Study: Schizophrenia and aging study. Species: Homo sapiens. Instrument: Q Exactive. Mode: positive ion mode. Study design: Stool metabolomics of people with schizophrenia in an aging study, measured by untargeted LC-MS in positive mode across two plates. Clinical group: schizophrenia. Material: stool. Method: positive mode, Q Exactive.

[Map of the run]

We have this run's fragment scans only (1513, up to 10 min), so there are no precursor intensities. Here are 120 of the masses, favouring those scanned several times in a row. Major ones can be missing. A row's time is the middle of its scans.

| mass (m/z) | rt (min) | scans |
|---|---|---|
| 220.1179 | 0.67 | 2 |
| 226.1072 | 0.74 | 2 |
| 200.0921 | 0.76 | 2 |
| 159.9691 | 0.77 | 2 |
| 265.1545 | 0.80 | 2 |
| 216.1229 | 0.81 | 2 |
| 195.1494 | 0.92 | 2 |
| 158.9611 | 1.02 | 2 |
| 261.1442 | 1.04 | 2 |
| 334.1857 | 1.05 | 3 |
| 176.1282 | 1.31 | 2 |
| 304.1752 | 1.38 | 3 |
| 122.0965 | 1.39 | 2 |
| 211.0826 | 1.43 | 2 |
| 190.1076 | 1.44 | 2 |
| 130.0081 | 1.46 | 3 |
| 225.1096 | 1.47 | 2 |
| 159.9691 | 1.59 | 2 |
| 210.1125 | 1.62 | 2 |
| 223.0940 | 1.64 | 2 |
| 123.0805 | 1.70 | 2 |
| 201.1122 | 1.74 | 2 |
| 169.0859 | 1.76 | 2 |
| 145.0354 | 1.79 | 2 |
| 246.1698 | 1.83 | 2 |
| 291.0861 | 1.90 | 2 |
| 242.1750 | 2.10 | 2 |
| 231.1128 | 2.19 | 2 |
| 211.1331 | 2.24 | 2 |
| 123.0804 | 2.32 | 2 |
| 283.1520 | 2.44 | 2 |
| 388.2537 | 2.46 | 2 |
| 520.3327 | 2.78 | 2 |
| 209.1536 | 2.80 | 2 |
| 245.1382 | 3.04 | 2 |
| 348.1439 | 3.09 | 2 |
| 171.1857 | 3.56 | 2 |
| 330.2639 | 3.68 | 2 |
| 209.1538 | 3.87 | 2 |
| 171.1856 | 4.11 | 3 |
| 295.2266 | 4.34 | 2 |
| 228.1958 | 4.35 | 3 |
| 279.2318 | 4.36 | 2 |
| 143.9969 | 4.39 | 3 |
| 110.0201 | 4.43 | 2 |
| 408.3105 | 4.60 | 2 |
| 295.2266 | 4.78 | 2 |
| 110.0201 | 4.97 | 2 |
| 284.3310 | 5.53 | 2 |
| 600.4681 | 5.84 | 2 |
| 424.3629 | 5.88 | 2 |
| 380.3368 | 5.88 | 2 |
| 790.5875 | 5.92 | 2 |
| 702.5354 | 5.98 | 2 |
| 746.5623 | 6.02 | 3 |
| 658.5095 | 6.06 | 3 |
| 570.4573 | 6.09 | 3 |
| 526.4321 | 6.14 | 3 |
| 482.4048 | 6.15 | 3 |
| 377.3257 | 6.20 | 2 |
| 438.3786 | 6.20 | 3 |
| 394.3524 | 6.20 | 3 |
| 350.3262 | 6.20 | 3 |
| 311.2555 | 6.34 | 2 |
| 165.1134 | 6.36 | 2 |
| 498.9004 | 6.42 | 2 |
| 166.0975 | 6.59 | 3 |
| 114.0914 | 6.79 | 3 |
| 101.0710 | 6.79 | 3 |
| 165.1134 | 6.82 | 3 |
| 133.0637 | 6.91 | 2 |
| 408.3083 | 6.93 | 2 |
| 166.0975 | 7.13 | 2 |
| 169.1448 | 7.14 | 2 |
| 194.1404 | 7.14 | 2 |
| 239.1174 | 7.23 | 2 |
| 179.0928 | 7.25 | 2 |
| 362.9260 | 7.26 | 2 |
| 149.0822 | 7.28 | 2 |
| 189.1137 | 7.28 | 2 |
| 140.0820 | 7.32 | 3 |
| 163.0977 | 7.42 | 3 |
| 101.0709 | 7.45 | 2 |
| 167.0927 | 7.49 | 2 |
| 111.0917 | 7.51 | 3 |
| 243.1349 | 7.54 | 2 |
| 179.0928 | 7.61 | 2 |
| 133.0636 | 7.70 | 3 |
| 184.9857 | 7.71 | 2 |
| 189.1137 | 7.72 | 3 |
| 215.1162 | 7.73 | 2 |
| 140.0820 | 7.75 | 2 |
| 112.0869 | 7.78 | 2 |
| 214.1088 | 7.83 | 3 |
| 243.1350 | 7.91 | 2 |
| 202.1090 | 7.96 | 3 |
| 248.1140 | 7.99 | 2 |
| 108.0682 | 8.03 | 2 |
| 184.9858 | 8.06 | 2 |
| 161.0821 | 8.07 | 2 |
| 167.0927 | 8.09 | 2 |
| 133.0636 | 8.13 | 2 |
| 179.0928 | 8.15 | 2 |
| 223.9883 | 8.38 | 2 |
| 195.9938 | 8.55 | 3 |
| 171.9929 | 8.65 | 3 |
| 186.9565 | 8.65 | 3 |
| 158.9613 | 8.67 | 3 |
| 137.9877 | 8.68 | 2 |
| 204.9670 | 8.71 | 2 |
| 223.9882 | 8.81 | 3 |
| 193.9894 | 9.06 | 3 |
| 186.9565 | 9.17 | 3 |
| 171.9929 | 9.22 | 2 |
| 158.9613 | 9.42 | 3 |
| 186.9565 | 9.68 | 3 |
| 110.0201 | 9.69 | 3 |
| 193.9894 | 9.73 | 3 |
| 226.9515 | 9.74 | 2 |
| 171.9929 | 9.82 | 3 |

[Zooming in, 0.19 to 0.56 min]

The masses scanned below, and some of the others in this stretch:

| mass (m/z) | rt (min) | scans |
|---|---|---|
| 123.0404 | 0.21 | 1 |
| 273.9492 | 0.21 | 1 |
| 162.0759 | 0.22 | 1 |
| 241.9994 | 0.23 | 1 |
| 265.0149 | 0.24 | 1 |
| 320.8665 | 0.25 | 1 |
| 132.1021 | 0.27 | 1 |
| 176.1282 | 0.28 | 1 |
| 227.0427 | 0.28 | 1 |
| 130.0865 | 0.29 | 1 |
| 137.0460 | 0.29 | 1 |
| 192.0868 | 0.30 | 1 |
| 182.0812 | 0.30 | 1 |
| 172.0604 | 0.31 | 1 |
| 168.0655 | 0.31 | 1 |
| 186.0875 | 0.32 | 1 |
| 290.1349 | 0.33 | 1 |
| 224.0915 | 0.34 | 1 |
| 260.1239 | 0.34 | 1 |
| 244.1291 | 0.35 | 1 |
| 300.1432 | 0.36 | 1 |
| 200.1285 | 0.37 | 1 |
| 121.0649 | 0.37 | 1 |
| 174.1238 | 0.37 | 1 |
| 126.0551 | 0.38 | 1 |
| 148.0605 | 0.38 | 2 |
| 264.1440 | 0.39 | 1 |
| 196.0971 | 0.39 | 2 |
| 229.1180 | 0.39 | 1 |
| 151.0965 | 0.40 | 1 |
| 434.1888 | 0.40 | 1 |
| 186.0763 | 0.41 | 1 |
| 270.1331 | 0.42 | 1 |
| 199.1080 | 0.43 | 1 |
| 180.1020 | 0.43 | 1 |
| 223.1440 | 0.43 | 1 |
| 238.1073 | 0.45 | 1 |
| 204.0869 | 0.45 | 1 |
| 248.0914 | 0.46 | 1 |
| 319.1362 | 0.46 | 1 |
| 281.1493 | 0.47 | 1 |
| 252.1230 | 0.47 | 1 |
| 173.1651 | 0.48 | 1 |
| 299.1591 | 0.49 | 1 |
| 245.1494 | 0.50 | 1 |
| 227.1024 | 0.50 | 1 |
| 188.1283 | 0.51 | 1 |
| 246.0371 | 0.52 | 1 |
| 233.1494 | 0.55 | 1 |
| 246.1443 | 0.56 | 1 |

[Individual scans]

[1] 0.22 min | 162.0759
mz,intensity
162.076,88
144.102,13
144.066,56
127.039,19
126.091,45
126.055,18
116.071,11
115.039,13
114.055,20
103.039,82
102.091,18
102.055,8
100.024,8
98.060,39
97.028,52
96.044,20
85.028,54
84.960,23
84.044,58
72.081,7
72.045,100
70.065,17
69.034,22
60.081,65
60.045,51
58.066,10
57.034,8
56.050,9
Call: The ion is C6H12NO4+.
Peaks: 162.076: C6H12NO4+ (precursor) | 144.066: C6H10NO3+ (H2O lost) | 127.039: C6H7O3+ (H2O + NH3 lost) | 126.055: C6H8NO2+ (2 H2O lost) | 116.071: C5H10NO2+ (CH2O2 lost) | 115.039: C5H7O3+ (CH5NO lost) | 114.055: C5H8NO2+ (CH4O2 lost) | 103.039: C4H7O3+ (C2H5NO lost) | 102.055: C4H8NO2+ (C2H4O2 lost) | 98.060: C5H8NO+ (CH2O2 + H2O lost) | 97.028: C5H5O2+ | 96.044: C5H6NO+ | 85.028: C4H5O2+ (C2H7NO2 lost) | 84.044: C4H6NO+ (C2H6O3 lost) | 72.081: C4H10N+ (C2H2O4 lost) | 72.045: C3H6NO+ (C3H6O3 lost) | 70.065: C4H8N+ (C2H4O4 lost) | 69.034: C4H5O+ (C2H7NO3 lost) | 60.081: C3H10N+ | 60.045: C2H6NO+ | 58.066: C3H8N+ | 57.034: C3H5O+ | 56.050: C3H6N+

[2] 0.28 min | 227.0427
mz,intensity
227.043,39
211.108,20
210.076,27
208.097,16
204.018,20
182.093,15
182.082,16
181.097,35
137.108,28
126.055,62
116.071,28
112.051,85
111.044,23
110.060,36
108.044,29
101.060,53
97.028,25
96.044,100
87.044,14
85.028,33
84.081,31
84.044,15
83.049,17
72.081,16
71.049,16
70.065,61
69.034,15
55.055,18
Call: By mass alone: 116.071 C5H10NO2+, 112.051 C4H6N3O+, 111.044 C6H7O2+, 108.044 C6H6NO+, 97.028 C5H5O2+, 96.044 C5H6NO+, 87.044 C4H7O2+, 85.028 C4H5O2+, 84.044 C4H6NO+, 72.081 C4H10N+, 71.049 C4H7O+, 70.065 C4H8N+, 69.034 C4H5O+. Possible markers: 84.044 (glutamate or glutamine fragment), 70.065 (proline immonium). Formula: undetermined. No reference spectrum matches.

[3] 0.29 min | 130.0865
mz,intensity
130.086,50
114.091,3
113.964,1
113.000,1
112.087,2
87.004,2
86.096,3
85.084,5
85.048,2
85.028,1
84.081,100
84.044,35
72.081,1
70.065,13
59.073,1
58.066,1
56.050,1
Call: C6H12NO2+; most likely C6H11NO2 as [M+H]+. No structure assigned. Likely class: Carboxylic acids and derivatives.
Possible structures for C6H11NO2 [M+H]+ (probability): Pipecolic acid, O=C(O)C1CCCCN1 (0.35) | something else (0.65)
Peaks: 130.086: C6H12NO2+ (precursor) | 84.081: C5H10N+ (CH2O2 lost) | 84.044: C4H6NO+ (C2H6O lost) | 70.065: C4H8N+ (C2H4O2 lost)

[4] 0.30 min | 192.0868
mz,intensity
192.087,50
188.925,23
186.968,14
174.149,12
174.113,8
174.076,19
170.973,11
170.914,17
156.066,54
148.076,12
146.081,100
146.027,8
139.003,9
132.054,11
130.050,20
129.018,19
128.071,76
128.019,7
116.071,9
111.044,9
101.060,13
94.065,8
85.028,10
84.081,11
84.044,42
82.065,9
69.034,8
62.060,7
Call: The ion is C7H14NO5+.
Peaks: 192.087: C7H14NO5+ (precursor) | 174.076: C7H12NO4+ (H2O lost) | 156.066: C7H10NO3+ (2 H2O lost) | 146.081: C6H12NO3+ (CH2O2 lost) | 130.050: C5H8NO3+ (C2H6O2 lost) | 129.018: C5H5O4+ | 128.071: C6H10NO2+ (CH2O2 + H2O lost) | 116.071: C5H10NO2+ (C2H4O3 lost) | 111.044: C6H7O2+ | 101.060: C5H9O2+ (C2H5NO3 lost) | 94.065: C6H8N+ | 85.028: C4H5O2+ | 84.081: C5H10N+ | 84.044: C4H6NO+ | 82.065: C5H8N+ | 69.034: C4H5O+ | 62.060: C2H8NO+

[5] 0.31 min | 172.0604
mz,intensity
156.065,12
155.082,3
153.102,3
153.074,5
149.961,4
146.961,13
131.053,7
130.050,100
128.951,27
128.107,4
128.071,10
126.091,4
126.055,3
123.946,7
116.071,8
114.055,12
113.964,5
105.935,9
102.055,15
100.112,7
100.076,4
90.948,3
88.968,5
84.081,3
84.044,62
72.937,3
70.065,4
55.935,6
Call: The ion is C7H10NO4+. Another ion of the same compound would help confirm this.
Peaks: 130.050: C5H8NO3+ (C2H2O lost) | 128.071: C6H10NO2+ (CO2 lost) | 116.071: C5H10NO2+ (C2O2 lost) | 114.055: C5H8NO2+ (C2H2O2 lost) | 102.055: C4H8NO2+ (C3H2O2 lost) | 84.044: C4H6NO+ (C3H4O3 lost) | 70.065: C4H8N+

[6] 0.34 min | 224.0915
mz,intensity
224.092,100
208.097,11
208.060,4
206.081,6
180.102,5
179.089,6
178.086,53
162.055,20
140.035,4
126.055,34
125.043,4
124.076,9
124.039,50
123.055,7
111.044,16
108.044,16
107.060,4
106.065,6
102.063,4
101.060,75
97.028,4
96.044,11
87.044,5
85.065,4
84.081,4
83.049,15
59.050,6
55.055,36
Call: C11H14NO4+; most likely C11H14NO4 as [M]+. No structure assigned.
Possible structures for C11H14NO4 [M]+ (probability): O=C(O)CCCC[n+]1cccc(C(=O)O)c1 (in silico) (0.16) | something else (0.84)
Peaks: 224.092: C11H14NO4+ (precursor) | 208.060: C10H10NO4+ (CH4 lost) | 206.081: C11H12NO3+ (H2O lost) | 180.102: C10H14NO2+ (CO2 lost) | 178.086: C10H12NO2+ (CH2O2 lost) | 162.055: C9H8NO2+ (C2H6O2 lost) | 140.035: C6H6NO3+ (C5H8O lost) | 126.055: C6H8NO2+ (C5H6O2 lost) | 124.076: C7H10NO+ | 124.039: C6H6NO2+ | 111.044: C6H7O2+ | 108.044: C6H6NO+ | 106.065: C7H8N+ | 101.060: C5H9O2+ | 97.028: C5H5O2+ | 96.044: C5H6NO+ | 87.044: C4H7O2+ | 85.065: C5H9O+ | 84.081: C5H10N+ | 83.049: C5H7O+ | 59.050: C3H7O+ | 55.055: C4H7+

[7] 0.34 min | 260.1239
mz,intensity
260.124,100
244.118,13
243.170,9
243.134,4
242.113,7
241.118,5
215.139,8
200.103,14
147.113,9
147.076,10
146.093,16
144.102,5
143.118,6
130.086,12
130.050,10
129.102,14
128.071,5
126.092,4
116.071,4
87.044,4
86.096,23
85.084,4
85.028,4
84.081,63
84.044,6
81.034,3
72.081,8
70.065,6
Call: C10H18N3O5+; most likely C10H17N3O5 as [M+H]+. No structure assigned. Likely class: Carboxylic acids and derivatives.
Peaks: 260.124: C10H18N3O5+ (precursor) | 242.113: C10H16N3O4+ (H2O lost) | 200.103: C8H14N3O3+ (C2H4O2 lost) | 147.113: C6H15N2O2+ | 147.076: C5H11N2O3+ | 146.093: C5H12N3O2+ | 144.102: C7H14NO2+ | 143.118: C7H15N2O+ | 130.086: C6H12NO2+ | 130.050: C5H8NO3+ | 129.102: C6H13N2O+ | 128.071: C6H10NO2+ | 126.092: C7H12NO+ | 116.071: C5H10NO2+ | 87.044: C4H7O2+ | 86.096: C5H12N+ | 85.028: C4H5O2+ | 84.081: C5H10N+ | 84.044: C4H6NO+ | 81.034: C5H5O+ | 72.081: C4H10N+ | 70.065: C4H8N+

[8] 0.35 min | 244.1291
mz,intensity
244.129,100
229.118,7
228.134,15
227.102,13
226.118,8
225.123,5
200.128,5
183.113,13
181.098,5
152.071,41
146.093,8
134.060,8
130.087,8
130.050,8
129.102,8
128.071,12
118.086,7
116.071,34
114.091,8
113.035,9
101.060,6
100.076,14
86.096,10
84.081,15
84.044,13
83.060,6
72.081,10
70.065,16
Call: C10H18N3O4+; most likely C10H17N3O4 as [M+H]+. No structure assigned.
Peaks: 244.129: C10H18N3O4+ (precursor) | 227.102: C10H15N2O4+ (NH3 lost) | 226.118: C10H16N3O3+ (H2O lost) | 183.113: C9H15N2O2+ (CH3NO2 lost) | 181.098: C9H13N2O2+ (CH5NO2 lost) | 152.071: C8H10NO2+ (C2H8N2O2 lost) | 146.093: C5H12N3O2+ (C5H6O2 lost) | 134.060: C8H8NO+ | 130.087: C6H12NO2+ | 130.050: C5H8NO3+ | 129.102: C6H13N2O+ | 128.071: C6H10NO2+ | 118.086: C5H12NO2+ | 116.071: C5H10NO2+ | 114.091: C6H12NO+ | 113.035: C4H5N2O2+ | 101.060: C5H9O2+ | 100.076: C5H10NO+ | 86.096: C5H12N+ | 84.081: C5H10N+ | 84.044: C4H6NO+ | 83.060: C4H7N2+ | 72.081: C4H10N+ | 70.065: C4H8N+

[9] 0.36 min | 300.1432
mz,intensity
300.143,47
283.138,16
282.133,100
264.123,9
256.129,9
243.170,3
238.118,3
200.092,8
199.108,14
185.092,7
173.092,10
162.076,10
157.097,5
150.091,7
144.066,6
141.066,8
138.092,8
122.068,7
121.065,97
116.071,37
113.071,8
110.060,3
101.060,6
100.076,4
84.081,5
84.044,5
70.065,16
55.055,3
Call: C14H22NO6+; most likely C14H21NO6 as [M+H]+. No structure assigned.
Peaks: 300.143: C14H22NO6+ (precursor) | 282.133: C14H20NO5+ (H2O lost) | 264.123: C14H18NO4+ (2 H2O lost) | 200.092: C9H14NO4+ | 162.076: C6H12NO4+ | 150.091: C9H12NO+ | 144.066: C6H10NO3+ | 138.092: C8H12NO+ | 121.065: C8H9O+ | 116.071: C5H10NO2+ | 101.060: C5H9O2+ | 100.076: C5H10NO+ | 84.081: C5H10N+ | 84.044: C4H6NO+ | 70.065: C4H8N+

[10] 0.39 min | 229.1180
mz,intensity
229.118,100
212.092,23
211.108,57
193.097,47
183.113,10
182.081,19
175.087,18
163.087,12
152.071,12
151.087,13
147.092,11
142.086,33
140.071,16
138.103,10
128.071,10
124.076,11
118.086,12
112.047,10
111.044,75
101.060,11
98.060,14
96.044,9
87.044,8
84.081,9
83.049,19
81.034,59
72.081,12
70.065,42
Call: The ion is C10H17N2O4+. Likely class: Carboxylic acids and derivatives.
Peaks: 229.118: C10H17N2O4+ (precursor) | 212.092: C10H14NO4+ (NH3 lost) | 211.108: C10H15N2O3+ (H2O lost) | 193.097: C10H13N2O2+ (2 H2O lost) | 183.113: C9H15N2O2+ (CH2O2 lost) | 182.081: C9H12NO3+ (CH5NO lost) | 175.087: C10H11N2O+ (3 H2O lost) | 163.087: C9H11N2O+ | 152.071: C8H10NO2+ (C2H7NO2 lost) | 151.087: C8H11N2O+ (C2H6O3 lost) | 147.092: C9H11N2+ | 142.086: C7H12NO2+ (C3H5NO2 lost) | 140.071: C7H10NO2+ (C3H7NO2 lost) | 128.071: C6H10NO2+ | 124.076: C7H10NO+ | 118.086: C5H12NO2+ | 111.044: C6H7O2+ | 101.060: C5H9O2+ | 98.060: C5H8NO+ | 96.044: C5H6NO+ | 87.044: C4H7O2+ | 84.081: C5H10N+ | 83.049: C5H7O+ | 81.034: C5H5O+ | 72.081: C4H10N+ | 70.065: C4H8N+

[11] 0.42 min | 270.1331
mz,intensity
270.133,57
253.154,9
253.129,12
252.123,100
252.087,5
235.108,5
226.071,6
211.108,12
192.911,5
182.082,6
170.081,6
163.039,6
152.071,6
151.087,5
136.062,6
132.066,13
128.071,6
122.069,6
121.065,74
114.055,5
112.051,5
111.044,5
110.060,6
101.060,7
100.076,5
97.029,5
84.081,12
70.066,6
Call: C13H20NO5+; most likely C13H19NO5 as [M+H]+. No structure assigned.
Peaks: 270.133: C13H20NO5+ (precursor) | 252.123: C13H18NO4+ (H2O lost) | 226.071: C10H12NO5+ (C3H8 lost) | 182.082: C9H12NO3+ (C4H8O2 lost) | 170.081: C8H12NO3+ | 152.071: C8H10NO2+ | 132.066: C5H10NO3+ | 128.071: C6H10NO2+ | 121.065: C8H9O+ | 114.055: C5H8NO2+ | 111.044: C6H7O2+ | 110.060: C6H8NO+ | 101.060: C5H9O2+ | 100.076: C5H10NO+ | 97.029: C5H5O2+ | 84.081: C5H10N+ | 70.066: C4H8N+

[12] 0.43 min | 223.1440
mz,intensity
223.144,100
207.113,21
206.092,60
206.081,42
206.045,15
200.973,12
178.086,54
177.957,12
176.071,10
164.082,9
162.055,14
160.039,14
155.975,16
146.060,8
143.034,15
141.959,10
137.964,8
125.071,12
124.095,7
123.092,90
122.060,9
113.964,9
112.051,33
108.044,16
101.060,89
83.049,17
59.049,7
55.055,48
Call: The ion is C12H19N2O2+.
Peaks: 223.144: C12H19N2O2+ (precursor) | 207.113: C11H15N2O2+ (CH4 lost) | 178.086: C10H12NO2+ (C2H7N lost) | 146.060: C9H8NO+ | 125.071: C6H9N2O+ (C6H10O lost) | 123.092: C7H11N2+ | 122.060: C7H8NO+ | 108.044: C6H6NO+ | 101.060: C5H9O2+ | 83.049: C5H7O+ | 59.049: C3H7O+ | 55.055: C4H7+

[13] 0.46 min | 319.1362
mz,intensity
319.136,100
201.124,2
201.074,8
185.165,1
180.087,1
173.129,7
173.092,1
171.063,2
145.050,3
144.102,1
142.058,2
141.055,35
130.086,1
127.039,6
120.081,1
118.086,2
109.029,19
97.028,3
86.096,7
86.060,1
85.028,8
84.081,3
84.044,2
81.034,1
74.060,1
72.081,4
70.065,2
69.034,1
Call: By mass alone: 173.129 C8H17N2O2+, 141.055 C7H9O3+, 127.039 C6H7O3+, 118.086 C5H12NO2+, 109.029 C6H5O2+, 97.028 C5H5O2+, 86.096 C5H12N+, 85.028 C4H5O2+, 84.081 C5H10N+, 84.044 C4H6NO+, 72.081 C4H10N+, 70.065 C4H8N+. Possible markers: 86.096 (leucine or isoleucine immonium). Formula: undetermined. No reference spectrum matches.

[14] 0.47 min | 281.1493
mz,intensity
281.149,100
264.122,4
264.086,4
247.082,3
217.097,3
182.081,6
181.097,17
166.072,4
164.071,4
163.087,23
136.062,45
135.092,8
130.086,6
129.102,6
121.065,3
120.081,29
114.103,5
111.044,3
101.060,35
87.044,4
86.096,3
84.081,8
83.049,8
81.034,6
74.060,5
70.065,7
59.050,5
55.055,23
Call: The ion is C14H21N2O4+. Another ion of the same compound would help confirm this.
Peaks: 281.149: C14H21N2O4+ (precursor) | 264.122: C14H18NO4+ (NH3 lost) | 217.097: C12H13N2O2+ | 182.081: C9H12NO3+ (C5H9NO lost) | 181.097: C9H13N2O2+ | 164.071: C9H10NO2+ | 163.087: C9H11N2O+ | 135.092: C8H11N2+ | 130.086: C6H12NO2+ | 129.102: C6H13N2O+ | 121.065: C8H9O+ | 120.081: C8H10N+ | 111.044: C6H7O2+ | 101.060: C5H9O2+ | 87.044: C4H7O2+ | 86.096: C5H12N+ | 84.081: C5H10N+ | 83.049: C5H7O+ | 81.034: C5H5O+ | 74.060: C3H8NO+ | 70.065: C4H8N+ | 59.050: C3H7O+ | 55.055: C4H7+

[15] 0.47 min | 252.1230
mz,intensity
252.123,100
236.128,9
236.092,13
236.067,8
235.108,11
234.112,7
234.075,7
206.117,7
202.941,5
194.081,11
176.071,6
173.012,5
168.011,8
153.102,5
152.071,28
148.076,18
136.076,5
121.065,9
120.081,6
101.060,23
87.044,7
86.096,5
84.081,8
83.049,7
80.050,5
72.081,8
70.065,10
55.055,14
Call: The ion is C13H18NO4+.
Peaks: 252.123: C13H18NO4+ (precursor) | 236.092: C12H14NO4+ (CH4 lost) | 234.112: C13H16NO3+ (H2O lost) | 206.117: C12H16NO2+ (CH2O2 lost) | 194.081: C10H12NO3+ (C3H6O lost) | 176.071: C10H10NO2+ (C3H8O2 lost) | 152.071: C8H10NO2+ | 148.076: C9H10NO+ | 136.076: C8H10NO+ | 121.065: C8H9O+ | 120.081: C8H10N+ | 101.060: C5H9O2+ | 87.044: C4H7O2+ | 86.096: C5H12N+ | 84.081: C5H10N+ | 83.049: C5H7O+ | 80.050: C5H6N+ | 72.081: C4H10N+ | 70.065: C4H8N+ | 55.055: C4H7+

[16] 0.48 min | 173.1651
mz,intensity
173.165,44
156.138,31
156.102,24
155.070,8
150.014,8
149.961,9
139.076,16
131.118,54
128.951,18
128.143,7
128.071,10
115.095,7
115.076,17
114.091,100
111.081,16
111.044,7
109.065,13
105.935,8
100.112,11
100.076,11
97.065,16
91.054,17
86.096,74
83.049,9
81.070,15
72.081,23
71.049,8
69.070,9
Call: C9H21N2O+; most likely C9H20N2O as [M+H]+. No structure assigned. This scan alone may not settle the call.
Peaks: 173.165: C9H21N2O+ (precursor) | 156.138: C9H18NO+ (NH3 lost) | 131.118: C6H15N2O+ (C3H6 lost) | 128.143: C8H18N+ (CH3NO lost) | 114.091: C6H12NO+ (C3H9N lost) | 100.112: C6H14N+ (C3H7NO lost) | 100.076: C5H10NO+ (C4H11N lost) | 91.054: C7H7+ | 86.096: C5H12N+ (C4H9NO lost) | 83.049: C5H7O+ | 81.070: C6H9+ | 72.081: C4H10N+ | 71.049: C4H7O+ | 69.070: C5H9+

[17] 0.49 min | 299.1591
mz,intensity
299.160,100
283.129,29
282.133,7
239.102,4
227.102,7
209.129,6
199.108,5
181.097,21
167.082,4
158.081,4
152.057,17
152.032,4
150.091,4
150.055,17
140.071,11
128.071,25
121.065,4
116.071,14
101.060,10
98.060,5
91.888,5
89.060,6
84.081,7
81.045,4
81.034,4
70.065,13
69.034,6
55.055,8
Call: Tentative composition C14H23N2O5+. This scan alone may not settle the call.
Peaks: 299.160: C14H23N2O5+ (precursor) | 283.129: C13H19N2O5+ (CH4 lost) | 282.133: C14H20NO5+ (NH3 lost) | 239.102: C11H15N2O4+ (C3H8O lost) | 227.102: C10H15N2O4+ (C4H8O lost) | 209.129: C11H17N2O2+ (C3H6O3 lost) | 199.108: C9H15N2O3+ | 181.097: C9H13N2O2+ | 167.082: C8H11N2O2+ | 158.081: C7H12NO3+ | 150.091: C9H12NO+ | 150.055: C8H8NO2+ | 140.071: C7H10NO2+ | 128.071: C6H10NO2+ | 121.065: C8H9O+ | 116.071: C5H10NO2+ | 101.060: C5H9O2+ | 98.060: C5H8NO+ | 89.060: C4H9O2+ | 84.081: C5H10N+ | 81.045: C4H5N2+ | 81.034: C5H5O+ | 70.065: C4H8N+ | 69.034: C4H5O+ | 55.055: C4H7+

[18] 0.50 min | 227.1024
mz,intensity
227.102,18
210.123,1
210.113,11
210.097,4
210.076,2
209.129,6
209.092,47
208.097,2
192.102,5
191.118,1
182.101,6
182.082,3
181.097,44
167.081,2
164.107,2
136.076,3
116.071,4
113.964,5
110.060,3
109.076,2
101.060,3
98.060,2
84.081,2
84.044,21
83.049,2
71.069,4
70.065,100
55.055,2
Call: The ion is C10H15N2O4+. Likely class: Carboxylic acids and derivatives.
Peaks: 227.102: C10H15N2O4+ (precursor) | 209.092: C10H13N2O3+ (H2O lost) | 181.097: C9H13N2O2+ (CH2O2 lost) | 116.071: C5H10NO2+ | 84.044: C4H6NO+ | 70.065: C4H8N+

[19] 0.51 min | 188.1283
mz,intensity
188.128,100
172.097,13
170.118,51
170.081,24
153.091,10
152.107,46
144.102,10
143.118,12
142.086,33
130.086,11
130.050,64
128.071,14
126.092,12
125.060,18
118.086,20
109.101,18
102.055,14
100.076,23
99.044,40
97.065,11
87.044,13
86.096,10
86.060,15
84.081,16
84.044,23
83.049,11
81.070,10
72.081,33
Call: Tentative composition C9H18NO3+.
Possible structures for C9H17NO3 [M+H]+ (probability): 8-amino-7-oxononanoic acid, CC(N)C(=O)CCCCCC(=O)O (0.14) | Hyacinthacine A4, CC1CCC2C(O)C(O)C(CO)N12 (0.07) | something else (0.79)
Peaks: 188.128: C9H18NO3+ (precursor) | 172.097: C8H14NO3+ (CH4 lost) | 170.118: C9H16NO2+ (H2O lost) | 153.091: C9H13O2+ (H2O + NH3 lost) | 152.107: C9H14NO+ (2 H2O lost) | 144.102: C7H14NO2+ (C2H4O lost) | 142.086: C7H12NO2+ (C2H6O lost) | 130.086: C6H12NO2+ (C3H6O lost) | 130.050: C5H8NO3+ (C4H10 lost) | 128.071: C6H10NO2+ (C3H8O lost) | 126.092: C7H12NO+ (C2H6O2 lost) | 125.060: C7H9O2+ | 118.086: C5H12NO2+ (C4H6O lost) | 109.101: C8H13+ (CH5NO3 lost) | 102.055: C4H8NO2+ (C5H10O lost) | 100.076: C5H10NO+ (C4H8O2 lost) | 99.044: C5H7O2+ (C4H11NO lost) | 97.065: C6H9O+ (C3H9NO2 lost) | 87.044: C4H7O2+ | 86.096: C5H12N+ | 86.060: C4H8NO+ | 84.081: C5H10N+ | 84.044: C4H6NO+ | 83.049: C5H7O+ | 81.070: C6H9+ | 72.081: C4H10N+

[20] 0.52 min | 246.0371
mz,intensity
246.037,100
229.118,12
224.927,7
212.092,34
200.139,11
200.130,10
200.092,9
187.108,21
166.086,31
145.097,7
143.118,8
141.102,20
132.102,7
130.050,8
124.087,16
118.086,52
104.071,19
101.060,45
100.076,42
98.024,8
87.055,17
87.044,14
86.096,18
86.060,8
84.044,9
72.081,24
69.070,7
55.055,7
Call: Tentative composition C10H9NNaO5+. Another ion of the same compound would help confirm this.

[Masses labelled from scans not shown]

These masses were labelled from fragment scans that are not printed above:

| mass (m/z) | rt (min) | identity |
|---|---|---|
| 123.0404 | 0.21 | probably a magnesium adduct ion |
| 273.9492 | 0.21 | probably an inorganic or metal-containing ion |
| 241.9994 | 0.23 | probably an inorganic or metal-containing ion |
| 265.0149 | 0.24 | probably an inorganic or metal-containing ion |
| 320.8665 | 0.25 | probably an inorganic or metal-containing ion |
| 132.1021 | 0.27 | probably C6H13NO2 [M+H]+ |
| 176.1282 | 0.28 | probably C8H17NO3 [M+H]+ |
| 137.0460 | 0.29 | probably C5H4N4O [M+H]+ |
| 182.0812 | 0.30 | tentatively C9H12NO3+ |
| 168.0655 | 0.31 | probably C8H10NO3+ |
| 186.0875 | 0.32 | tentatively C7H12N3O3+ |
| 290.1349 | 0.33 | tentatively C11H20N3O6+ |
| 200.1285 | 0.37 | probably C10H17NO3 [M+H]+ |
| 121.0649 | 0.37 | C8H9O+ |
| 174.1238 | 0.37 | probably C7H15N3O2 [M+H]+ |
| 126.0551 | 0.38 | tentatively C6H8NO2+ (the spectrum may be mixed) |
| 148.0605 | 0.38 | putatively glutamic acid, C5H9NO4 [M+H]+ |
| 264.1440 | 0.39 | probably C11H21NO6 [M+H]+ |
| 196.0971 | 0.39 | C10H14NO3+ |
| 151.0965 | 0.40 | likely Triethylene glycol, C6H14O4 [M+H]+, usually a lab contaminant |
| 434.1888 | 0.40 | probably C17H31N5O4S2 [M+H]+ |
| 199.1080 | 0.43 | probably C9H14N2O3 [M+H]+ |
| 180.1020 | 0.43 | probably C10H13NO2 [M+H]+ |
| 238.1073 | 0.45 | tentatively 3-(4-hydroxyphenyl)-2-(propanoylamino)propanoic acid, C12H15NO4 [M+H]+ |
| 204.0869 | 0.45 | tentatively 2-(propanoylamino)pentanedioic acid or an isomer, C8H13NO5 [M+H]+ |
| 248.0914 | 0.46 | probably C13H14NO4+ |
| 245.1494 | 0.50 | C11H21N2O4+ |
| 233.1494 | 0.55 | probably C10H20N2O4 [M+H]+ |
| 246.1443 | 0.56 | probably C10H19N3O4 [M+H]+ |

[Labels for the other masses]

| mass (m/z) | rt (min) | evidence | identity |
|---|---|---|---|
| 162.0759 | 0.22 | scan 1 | C6H12NO4+ |
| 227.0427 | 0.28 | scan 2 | unassigned |
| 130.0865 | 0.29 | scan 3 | probably C6H11NO2 [M+H]+ |
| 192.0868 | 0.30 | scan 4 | C7H14NO5+ |
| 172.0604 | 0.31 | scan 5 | probably C7H10NO4+ |
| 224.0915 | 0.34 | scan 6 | probably C11H14NO4 [M]+ |
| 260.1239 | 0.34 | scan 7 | probably C10H17N3O5 [M+H]+ |
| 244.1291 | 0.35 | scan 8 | probably C10H17N3O4 [M+H]+ |
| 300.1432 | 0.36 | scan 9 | probably C14H21NO6 [M+H]+ |
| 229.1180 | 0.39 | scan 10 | C10H17N2O4+ |
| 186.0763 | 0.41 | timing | probably [M+H-H2O]+ of the molecule that gives 204.0869 (tentatively 2-(propanoylamino)pentanedioic acid or an isomer) |
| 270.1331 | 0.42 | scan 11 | probably C13H19NO5 [M+H]+ |
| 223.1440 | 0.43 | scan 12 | C12H19N2O2+ |
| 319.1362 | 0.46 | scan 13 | unassigned |
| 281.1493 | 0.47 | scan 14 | probably C14H21N2O4+ |
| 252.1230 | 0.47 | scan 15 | C13H18NO4+ |
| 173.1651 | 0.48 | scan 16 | probably C9H20N2O [M+H]+ |
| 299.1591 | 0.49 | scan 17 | tentatively C14H23N2O5+ |
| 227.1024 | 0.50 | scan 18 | C10H15N2O4+ |
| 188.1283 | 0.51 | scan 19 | tentatively C9H18NO3+ |
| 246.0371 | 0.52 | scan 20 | tentatively C10H9NNaO5+ |

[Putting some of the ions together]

- At 0.45 min, 2 masses probably come from one molecule, tentatively 2-(propanoylamino)pentanedioic acid or an isomer (C8H13NO5): 204.0869 [M+H]+ and 186.0763 [M+H-H2O]+.